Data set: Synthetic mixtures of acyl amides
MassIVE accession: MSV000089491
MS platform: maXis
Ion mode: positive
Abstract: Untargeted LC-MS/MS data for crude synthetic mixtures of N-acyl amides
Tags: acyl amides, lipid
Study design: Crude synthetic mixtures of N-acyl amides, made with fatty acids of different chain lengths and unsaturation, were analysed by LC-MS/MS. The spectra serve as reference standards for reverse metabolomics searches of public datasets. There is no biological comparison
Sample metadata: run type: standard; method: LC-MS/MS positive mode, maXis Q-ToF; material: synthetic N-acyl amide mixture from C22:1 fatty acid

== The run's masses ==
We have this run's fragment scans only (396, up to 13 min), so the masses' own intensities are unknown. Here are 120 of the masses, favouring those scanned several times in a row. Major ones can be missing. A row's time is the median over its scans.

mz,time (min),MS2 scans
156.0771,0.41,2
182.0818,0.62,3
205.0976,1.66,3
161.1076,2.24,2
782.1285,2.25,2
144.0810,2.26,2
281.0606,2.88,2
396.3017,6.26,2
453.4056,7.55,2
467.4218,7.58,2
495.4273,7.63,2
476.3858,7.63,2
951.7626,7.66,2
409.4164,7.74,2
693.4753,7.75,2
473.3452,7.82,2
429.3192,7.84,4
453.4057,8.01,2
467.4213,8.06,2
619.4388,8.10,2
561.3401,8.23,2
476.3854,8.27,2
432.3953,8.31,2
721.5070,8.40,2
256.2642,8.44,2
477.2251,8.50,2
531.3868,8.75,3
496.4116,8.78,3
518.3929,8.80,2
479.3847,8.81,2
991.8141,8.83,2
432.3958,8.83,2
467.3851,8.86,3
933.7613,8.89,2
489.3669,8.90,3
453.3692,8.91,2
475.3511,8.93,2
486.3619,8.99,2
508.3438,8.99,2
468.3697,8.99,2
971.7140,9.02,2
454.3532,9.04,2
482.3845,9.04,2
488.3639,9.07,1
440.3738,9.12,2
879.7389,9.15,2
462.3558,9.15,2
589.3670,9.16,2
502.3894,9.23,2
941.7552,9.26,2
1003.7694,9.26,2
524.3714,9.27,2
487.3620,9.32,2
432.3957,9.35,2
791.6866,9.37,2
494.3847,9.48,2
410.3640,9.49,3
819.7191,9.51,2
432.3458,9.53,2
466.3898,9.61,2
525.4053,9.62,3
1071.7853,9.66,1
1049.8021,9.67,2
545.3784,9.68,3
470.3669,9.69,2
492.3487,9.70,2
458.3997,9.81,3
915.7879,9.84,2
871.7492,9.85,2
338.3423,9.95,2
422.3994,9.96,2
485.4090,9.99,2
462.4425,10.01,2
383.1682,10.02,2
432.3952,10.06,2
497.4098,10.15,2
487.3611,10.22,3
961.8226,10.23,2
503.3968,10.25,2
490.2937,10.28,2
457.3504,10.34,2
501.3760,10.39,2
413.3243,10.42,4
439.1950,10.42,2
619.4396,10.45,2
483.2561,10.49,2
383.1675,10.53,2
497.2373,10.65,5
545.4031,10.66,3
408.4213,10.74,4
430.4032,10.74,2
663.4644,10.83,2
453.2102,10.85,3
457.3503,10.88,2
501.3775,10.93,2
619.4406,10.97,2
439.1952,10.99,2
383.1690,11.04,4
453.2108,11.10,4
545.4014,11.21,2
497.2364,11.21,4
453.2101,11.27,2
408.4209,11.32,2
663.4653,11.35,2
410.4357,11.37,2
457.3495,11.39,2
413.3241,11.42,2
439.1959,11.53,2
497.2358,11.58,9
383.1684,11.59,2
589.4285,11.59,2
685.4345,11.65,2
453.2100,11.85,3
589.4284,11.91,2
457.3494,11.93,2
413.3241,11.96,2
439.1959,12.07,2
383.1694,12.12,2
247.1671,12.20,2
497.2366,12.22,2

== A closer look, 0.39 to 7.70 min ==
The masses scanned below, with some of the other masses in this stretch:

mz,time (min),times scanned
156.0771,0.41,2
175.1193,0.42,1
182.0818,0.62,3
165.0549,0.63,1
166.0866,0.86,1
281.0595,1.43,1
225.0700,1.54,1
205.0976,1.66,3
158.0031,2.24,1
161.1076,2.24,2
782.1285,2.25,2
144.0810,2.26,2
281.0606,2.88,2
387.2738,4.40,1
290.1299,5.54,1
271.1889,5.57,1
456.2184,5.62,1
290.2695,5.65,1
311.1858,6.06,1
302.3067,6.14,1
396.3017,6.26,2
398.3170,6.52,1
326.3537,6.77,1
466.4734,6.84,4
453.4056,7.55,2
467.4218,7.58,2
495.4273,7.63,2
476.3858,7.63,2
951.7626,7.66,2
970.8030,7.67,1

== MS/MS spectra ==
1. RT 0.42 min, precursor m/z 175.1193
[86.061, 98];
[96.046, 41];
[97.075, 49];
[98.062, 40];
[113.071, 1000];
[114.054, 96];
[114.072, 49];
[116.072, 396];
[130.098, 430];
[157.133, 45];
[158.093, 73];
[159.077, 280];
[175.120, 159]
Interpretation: [M+H]+ of C6H14N4O2, probably Arginine, NC(N)=NCCCC(N)C(=O)O. Estimated probability 0.74. Likely class: Carboxylic acids and derivatives.
Candidates for C6H14N4O2 [M+H]+, with the chance of each: 74% Arginine, NC(N)=NCCCC(N)C(=O)O; 5% 2-amino-5-(carbamoylamino)pentanamide, NC(=O)NCCCC(N)C(N)=O; 21% other
Peak assignments: 86.061 = C4H8NO+; 113.071 = C5H9N2O+; 116.072 = C5H10NO2+ from *CCCC(N)C(=O)O; 130.098 = C5H12N3O+; 158.093 = C6H12N3O2+; 175.120 = C6H15N4O2+ (precursor)

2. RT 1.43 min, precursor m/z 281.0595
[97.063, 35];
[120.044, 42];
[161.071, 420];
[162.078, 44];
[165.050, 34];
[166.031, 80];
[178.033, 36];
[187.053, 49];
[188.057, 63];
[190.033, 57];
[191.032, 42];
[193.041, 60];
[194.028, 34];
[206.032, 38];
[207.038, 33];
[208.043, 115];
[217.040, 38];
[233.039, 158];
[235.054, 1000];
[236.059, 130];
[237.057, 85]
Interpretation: Likely formula C12H12N2O4S ([M+H]+, ion C12H13N2O4S+). Estimated probability 0.82.
Peak assignments: 120.044 = C7H6NO+; 161.071 = C9H9N2O+; 190.033 = C10H8NOS+; 208.043 = C10H10NO2S+; 233.039 = C11H9N2O2S+; 235.054 = C11H11N2O2S+

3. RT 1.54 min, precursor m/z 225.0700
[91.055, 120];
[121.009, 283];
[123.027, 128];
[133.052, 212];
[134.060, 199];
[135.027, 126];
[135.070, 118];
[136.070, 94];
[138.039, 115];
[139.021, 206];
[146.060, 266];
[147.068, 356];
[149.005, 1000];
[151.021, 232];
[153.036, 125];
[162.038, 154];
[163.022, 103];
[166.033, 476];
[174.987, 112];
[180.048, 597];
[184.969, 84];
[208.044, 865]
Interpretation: Likely formula C10H12N2O2S ([M+H]+, ion C10H13N2O2S+). Estimated probability 0.92.
Candidates for C10H12N2O2S [M+H]+, with the chance of each: 6% NCCc1cc(O)c2c(c1)SCC(=O)N2 (in silico); 4% NCCc1cc(O)c2c(c1)SC(=O)CN2 (in silico); 3% NCCc1ccc(O)c2c1SC(C=O)N2; 3% NCCc1ccc(O)c2c1SCC(=O)N2 (in silico); 84% other
Peak assignments: 91.055 = C7H7+; 133.052 = C8H7NO+•; 134.060 = C8H8NO+; 135.027 = C8H7S+; 139.021 = C7H7OS+; 146.060 = C9H8NO+; 147.068 = C9H9NO+•; 151.021 = C8H7OS+; 162.038 = C9H8NS+; 163.022 = C9H7OS+; 166.033 = C8H8NOS+; 180.048 = C9H10NOS+; 208.044 = C10H10NO2S+

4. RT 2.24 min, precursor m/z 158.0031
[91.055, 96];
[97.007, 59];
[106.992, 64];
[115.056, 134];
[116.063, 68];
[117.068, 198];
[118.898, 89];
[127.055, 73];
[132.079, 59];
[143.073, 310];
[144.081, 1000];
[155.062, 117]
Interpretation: No formula scored well. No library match.

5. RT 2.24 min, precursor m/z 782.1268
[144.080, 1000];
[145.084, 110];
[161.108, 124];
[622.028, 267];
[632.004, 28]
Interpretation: By mass alone: 161.108 C10H13N2+, 144.080 C10H10N+. No formula scored well. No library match.

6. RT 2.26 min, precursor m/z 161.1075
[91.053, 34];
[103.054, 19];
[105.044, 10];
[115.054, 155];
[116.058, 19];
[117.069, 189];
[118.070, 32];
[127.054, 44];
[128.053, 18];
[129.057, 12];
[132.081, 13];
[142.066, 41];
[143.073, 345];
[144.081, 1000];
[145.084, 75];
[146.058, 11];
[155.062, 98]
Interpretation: [M+H]+ of C10H12N2, probably Tryptamine, NCCc1c[nH]c2ccccc12. Estimated probability 0.83. Likely class: Indoles and derivatives.
Candidates for C10H12N2 [M+H]+, with the chance of each: 83% Tryptamine, NCCc1c[nH]c2ccccc12; 17% other
Peak assignments: 115.054 = C9H7+; 143.073 = C10H9N+•; 144.081 = C10H10N+

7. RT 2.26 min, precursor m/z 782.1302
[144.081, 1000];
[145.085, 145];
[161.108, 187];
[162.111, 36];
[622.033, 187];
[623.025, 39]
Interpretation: By mass alone: 161.108 C10H13N2+, 144.081 C10H10N+. No formula scored well. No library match.

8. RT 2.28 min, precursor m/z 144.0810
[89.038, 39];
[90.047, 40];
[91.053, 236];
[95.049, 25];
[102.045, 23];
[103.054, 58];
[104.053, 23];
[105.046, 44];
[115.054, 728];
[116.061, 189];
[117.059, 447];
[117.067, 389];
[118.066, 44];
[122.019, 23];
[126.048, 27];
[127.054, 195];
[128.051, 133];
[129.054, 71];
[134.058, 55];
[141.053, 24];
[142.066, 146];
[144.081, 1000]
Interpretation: Comes out with scan 6, and the two masses fit one molecule, C10H12N2, as [M+H]+ there and [M+H-NH3]+ here. The ion is then C10H10N+.

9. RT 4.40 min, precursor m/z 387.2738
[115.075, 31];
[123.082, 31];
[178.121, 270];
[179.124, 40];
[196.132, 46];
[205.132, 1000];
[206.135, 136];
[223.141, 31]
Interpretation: Composition C20H36N4NaO2+; not identified further. Estimated probability 0.98.
Peak assignments: 178.121 = C9H17NNaO+; 196.132 = C9H19NNaO2+; 205.132 = C10H18N2NaO+

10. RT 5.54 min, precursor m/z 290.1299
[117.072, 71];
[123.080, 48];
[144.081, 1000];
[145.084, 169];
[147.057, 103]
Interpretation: By mass alone: 144.081 C10H10N+. Candidate ion formulas, none certain: C17H21ClNO+ 0.15. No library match.

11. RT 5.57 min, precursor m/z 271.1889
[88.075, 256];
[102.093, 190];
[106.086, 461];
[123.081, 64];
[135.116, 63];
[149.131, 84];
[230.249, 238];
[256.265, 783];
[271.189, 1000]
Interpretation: By mass alone: 123.081 C8H11O+, 106.086 C4H12NO2+. No formula scored well. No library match.

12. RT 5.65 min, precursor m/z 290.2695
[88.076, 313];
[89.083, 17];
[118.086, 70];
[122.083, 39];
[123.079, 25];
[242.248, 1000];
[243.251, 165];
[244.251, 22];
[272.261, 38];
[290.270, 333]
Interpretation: Ion formula probably C16H36NO3+. Estimated probability 0.50.
Candidates for C16H36NO3 [M]+, with the chance of each: 43% dodecyl-hydroxy-bis(2-hydroxyethyl)azanium, CCCCCCCCCCCC[N+](O)(CCO)CCO; 57% other
Peak assignments: 88.076 = C4H10NO+; 118.086 = C5H12NO2+; 242.248 = C15H32NO+; 290.270 = C16H36NO3+ (precursor)

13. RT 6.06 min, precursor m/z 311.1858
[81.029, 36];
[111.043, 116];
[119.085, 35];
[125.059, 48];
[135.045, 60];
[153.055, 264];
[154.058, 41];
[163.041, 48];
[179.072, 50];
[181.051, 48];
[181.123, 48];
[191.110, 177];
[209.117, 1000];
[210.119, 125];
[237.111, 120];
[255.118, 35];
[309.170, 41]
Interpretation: Ion formula probably C17H27O5+. The call may need more than this one scan. Estimated probability 0.66.
Peak assignments: 125.059 = C7H9O2+; 153.055 = C8H9O3+; 181.123 = C11H17O2+; 209.117 = C12H17O3+; 237.111 = C13H17O4+

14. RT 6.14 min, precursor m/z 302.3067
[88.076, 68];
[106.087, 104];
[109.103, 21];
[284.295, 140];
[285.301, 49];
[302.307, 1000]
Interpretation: Composition C18H40NO2+; not identified further. Estimated probability 1.00. Likely class: Fatty Acyls.
Peak assignments: 284.295 = C18H38NO+; 302.307 = C18H40NO2+ (precursor)

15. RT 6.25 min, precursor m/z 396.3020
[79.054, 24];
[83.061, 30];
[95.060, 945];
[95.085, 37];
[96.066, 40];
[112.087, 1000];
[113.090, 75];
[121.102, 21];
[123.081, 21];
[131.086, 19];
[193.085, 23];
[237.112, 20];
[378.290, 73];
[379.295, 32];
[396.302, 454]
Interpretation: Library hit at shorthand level: *NCCc1ncc[nH]1 with * = one 20:5 acyl chain | C25H37N3O | [M+H]+.
Peak assignments: 79.054 = C6H7+; 83.061 = C4H7N2+; 95.060 = C5H7N2+; 112.087 = C5H10N3+; 131.086 = C10H11+; 378.290 = C25H36N3+; 396.302 = C25H38N3O+ (precursor)

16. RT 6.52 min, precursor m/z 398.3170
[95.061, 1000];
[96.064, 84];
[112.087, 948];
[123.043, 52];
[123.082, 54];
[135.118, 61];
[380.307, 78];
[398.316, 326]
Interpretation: Likely formula C25H39N3O ([M+H]+, ion C25H40N3O+). Estimated probability 0.95. Likely class: Fatty Acyls.
Peak assignments: 95.061 = C5H7N2+; 112.087 = C5H10N3+; 123.082 = C8H11O+; 135.118 = C10H15+; 380.307 = C25H38N3+; 398.316 = C25H40N3O+ (precursor)

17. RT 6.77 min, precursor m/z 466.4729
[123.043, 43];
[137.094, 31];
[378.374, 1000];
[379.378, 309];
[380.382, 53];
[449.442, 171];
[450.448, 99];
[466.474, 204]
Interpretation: Likely formula C29H59N3O ([M+H]+, ion C29H60N3O+). Estimated probability 0.94.
Peak assignments: 378.374 = C25H48NO+; 466.474 = C29H60N3O+ (precursor)

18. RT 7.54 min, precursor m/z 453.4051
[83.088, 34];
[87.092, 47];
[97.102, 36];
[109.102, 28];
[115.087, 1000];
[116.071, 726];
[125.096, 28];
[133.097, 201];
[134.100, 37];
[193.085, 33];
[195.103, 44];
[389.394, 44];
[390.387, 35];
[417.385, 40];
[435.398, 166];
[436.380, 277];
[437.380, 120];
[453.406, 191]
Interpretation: Likely formula C27H52N2O3 ([M+H]+, ion C27H53N2O3+). Estimated probability 0.99. Likely class: Carboxylic acids and derivatives.
Peak assignments: 87.092 = C4H11N2+; 115.087 = C5H11N2O+; 116.071 = C5H10NO2+; 133.097 = C5H13N2O2+; 195.103 = C11H15O3+; 417.385 = C27H49N2O+; 436.380 = C27H50NO3+; 453.406 = C27H53N2O3+ (precursor)

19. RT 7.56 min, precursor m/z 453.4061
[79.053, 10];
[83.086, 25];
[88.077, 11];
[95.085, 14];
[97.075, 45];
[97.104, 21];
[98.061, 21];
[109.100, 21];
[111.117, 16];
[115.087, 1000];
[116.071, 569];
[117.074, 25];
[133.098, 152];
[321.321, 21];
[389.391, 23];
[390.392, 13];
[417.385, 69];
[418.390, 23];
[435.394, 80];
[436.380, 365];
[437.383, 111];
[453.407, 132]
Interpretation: Likely formula C27H52N2O3 ([M+H]+, ion C27H53N2O3+). Estimated probability 0.99. Likely class: Carboxylic acids and derivatives.
Peak assignments: 97.075 = C5H9N2+; 115.087 = C5H11N2O+; 116.071 = C5H10NO2+; 133.098 = C5H13N2O2+; 417.385 = C27H49N2O+; 435.394 = C27H51N2O2+; 436.380 = C27H50NO3+; 453.407 = C27H53N2O3+ (precursor)

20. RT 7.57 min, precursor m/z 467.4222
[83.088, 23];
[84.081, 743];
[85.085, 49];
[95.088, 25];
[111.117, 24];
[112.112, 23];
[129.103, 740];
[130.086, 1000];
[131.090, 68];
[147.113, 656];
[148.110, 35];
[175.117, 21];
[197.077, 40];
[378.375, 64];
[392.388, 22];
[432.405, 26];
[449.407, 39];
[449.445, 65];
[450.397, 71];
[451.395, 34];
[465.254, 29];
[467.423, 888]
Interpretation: Likely formula C28H54N2O3 ([M+H]+, ion C28H55N2O3+). Estimated probability 0.97. Likely class: Carboxylic acids and derivatives.
Peak assignments: 84.081 = C5H10N+; 129.103 = C6H13N2O+; 130.086 = C6H12NO2+; 147.113 = C6H15N2O2+; 378.375 = C25H48NO+; 467.423 = C28H55N2O3+ (precursor)

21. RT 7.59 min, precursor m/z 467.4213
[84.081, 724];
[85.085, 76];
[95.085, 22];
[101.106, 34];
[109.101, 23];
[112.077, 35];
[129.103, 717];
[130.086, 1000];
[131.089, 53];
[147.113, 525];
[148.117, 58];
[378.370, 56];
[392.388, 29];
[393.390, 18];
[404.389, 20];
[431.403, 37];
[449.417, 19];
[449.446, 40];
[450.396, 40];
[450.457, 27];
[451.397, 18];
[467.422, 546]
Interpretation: Likely formula C28H54N2O3 ([M+H]+, ion C28H55N2O3+). Estimated probability 0.97. Likely class: Carboxylic acids and derivatives.
Peak assignments: 84.081 = C5H10N+; 129.103 = C6H13N2O+; 130.086 = C6H12NO2+; 147.113 = C6H15N2O2+; 450.396 = C28H52NO3+; 467.422 = C28H55N2O3+ (precursor)

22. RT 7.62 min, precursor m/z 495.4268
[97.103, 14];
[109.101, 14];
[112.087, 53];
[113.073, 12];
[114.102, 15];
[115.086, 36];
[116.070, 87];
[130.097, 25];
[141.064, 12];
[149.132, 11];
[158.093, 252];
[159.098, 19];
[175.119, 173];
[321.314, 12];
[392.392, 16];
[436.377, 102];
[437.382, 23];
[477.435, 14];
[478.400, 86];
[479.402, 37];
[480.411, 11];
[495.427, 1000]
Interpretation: Composition C28H55N4O3+; not identified further. Estimated probability 1.00. Likely class: Carboxylic acids and derivatives.
Peak assignments: 109.101 = C8H13+; 112.087 = C5H10N3+; 114.102 = C5H12N3+; 116.070 = C5H10NO2+; 130.097 = C5H12N3O+; 158.093 = C6H12N3O2+; 175.119 = C6H15N4O2+; 436.377 = C25H48N4O2+•; 478.400 = C28H52N3O3+; 495.427 = C28H55N4O3+ (precursor)

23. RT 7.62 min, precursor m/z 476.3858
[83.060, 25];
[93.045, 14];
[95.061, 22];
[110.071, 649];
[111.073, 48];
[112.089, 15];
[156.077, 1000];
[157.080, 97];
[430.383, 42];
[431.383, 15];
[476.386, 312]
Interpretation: Composition C28H50N3O3+; not identified further. Estimated probability 1.00. Likely class: Carboxylic acids and derivatives.
Peak assignments: 110.071 = C5H8N3+; 156.077 = C6H10N3O2+; 476.386 = C28H50N3O3+ (precursor)

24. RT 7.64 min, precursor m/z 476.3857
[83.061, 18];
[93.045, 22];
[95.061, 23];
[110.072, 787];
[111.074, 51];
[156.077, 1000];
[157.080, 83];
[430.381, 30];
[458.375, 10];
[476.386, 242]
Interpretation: Composition C28H50N3O3+; not identified further. Estimated probability 1.00. Likely class: Carboxylic acids and derivatives.
Peak assignments: 110.072 = C5H8N3+; 156.077 = C6H10N3O2+; 476.386 = C28H50N3O3+ (precursor)

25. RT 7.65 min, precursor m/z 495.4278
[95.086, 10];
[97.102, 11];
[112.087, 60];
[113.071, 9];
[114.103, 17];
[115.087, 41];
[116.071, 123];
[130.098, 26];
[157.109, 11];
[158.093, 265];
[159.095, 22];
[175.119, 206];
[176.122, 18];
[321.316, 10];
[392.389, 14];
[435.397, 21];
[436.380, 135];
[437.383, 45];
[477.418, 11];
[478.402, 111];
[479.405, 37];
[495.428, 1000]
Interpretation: Composition C28H55N4O3+; not identified further. Estimated probability 1.00. Likely class: Carboxylic acids and derivatives.
Peak assignments: 97.102 = C7H13+; 112.087 = C5H10N3+; 114.103 = C5H12N3+; 115.087 = C5H11N2O+; 116.071 = C5H10NO2+; 130.098 = C5H12N3O+; 157.109 = C6H13N4O+; 158.093 = C6H12N3O2+; 175.119 = C6H15N4O2+; 392.389 = C26H50NO+; 435.397 = C27H51N2O2+; 436.380 = C27H50NO3+; 477.418 = C28H53N4O2+; 478.402 = C28H52N3O3+; 495.428 = C28H55N4O3+ (precursor)

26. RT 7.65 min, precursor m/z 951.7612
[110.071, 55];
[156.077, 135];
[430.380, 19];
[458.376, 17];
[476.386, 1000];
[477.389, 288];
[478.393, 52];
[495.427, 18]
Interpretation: The ion at 476.386 would be the monomer if this is a proton-bound dimer. By mass alone: 156.077 C6H10N3O2+, 110.071 C5H8N3+. No formula scored well. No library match.

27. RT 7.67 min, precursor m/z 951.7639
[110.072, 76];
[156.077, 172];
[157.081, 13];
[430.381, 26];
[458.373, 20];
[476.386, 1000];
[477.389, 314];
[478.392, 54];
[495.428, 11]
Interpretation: Likely formula C28H49N3O3 ([2M+H]+, ion C56H99N6O6+). Estimated probability 0.86. Likely class: Carboxylic acids and derivatives. This ion alone may not settle the call.
Peak assignments: 110.072 = C5H8N3+; 156.077 = C6H10N3O2+; 476.386 = C28H50N3O3+

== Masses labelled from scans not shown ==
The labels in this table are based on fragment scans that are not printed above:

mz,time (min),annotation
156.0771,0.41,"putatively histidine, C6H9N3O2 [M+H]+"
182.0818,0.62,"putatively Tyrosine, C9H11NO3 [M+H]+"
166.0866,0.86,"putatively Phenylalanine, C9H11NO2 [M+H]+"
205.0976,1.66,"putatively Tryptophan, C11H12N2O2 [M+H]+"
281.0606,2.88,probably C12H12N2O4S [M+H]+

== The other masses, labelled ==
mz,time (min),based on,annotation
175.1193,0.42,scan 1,"likely Arginine, C6H14N4O2 [M+H]+"
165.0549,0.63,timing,probably [M+H-NH3]+ of the molecule that gives 182.0818 (putatively Tyrosine)
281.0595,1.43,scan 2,probably C12H12N2O4S [M+H]+
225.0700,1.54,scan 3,probably C10H12N2O2S [M+H]+
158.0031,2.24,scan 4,unlabelled
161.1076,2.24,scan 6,"likely Tryptamine, C10H12N2 [M+H]+"
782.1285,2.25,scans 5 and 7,unlabelled
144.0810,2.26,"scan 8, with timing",probably [M+H-NH3]+ of the molecule that gives 161.1076 (likely Tryptamine)
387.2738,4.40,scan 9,C20H36N4NaO2+
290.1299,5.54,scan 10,unlabelled
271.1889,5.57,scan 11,unlabelled
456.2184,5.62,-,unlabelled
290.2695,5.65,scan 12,tentatively C16H36NO3+
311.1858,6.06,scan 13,tentatively C17H27O5+
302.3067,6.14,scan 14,C18H40NO2+
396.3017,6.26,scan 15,probably C25H37N3O [M+H]+
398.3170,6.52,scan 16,probably C25H39N3O [M+H]+
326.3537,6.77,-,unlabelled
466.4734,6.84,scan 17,probably C29H59N3O [M+H]+
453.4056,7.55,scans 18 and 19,probably C27H52N2O3 [M+H]+
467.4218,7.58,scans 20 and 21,probably C28H54N2O3 [M+H]+
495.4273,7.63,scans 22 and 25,C28H55N4O3+
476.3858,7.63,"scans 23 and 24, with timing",probably [M+H]+ of the molecule that gives 951.7626 (C28H49N3O3)
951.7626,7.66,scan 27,probably C28H49N3O3 [2M+H]+
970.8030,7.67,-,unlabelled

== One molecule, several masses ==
- At 0.62 min, 2 masses probably come from one molecule, putatively Tyrosine (C9H11NO3): 182.0818 [M+H]+ and 165.0549 [M+H-NH3]+.
- At 2.24 min, 2 masses probably come from one molecule, likely Tryptamine (C10H12N2): 161.1076 [M+H]+ and 144.0810 [M+H-NH3]+.
- At 7.66 min, 2 masses probably come from one molecule, C28H49N3O3: 951.7626 [2M+H]+ and 476.3858 [M+H]+.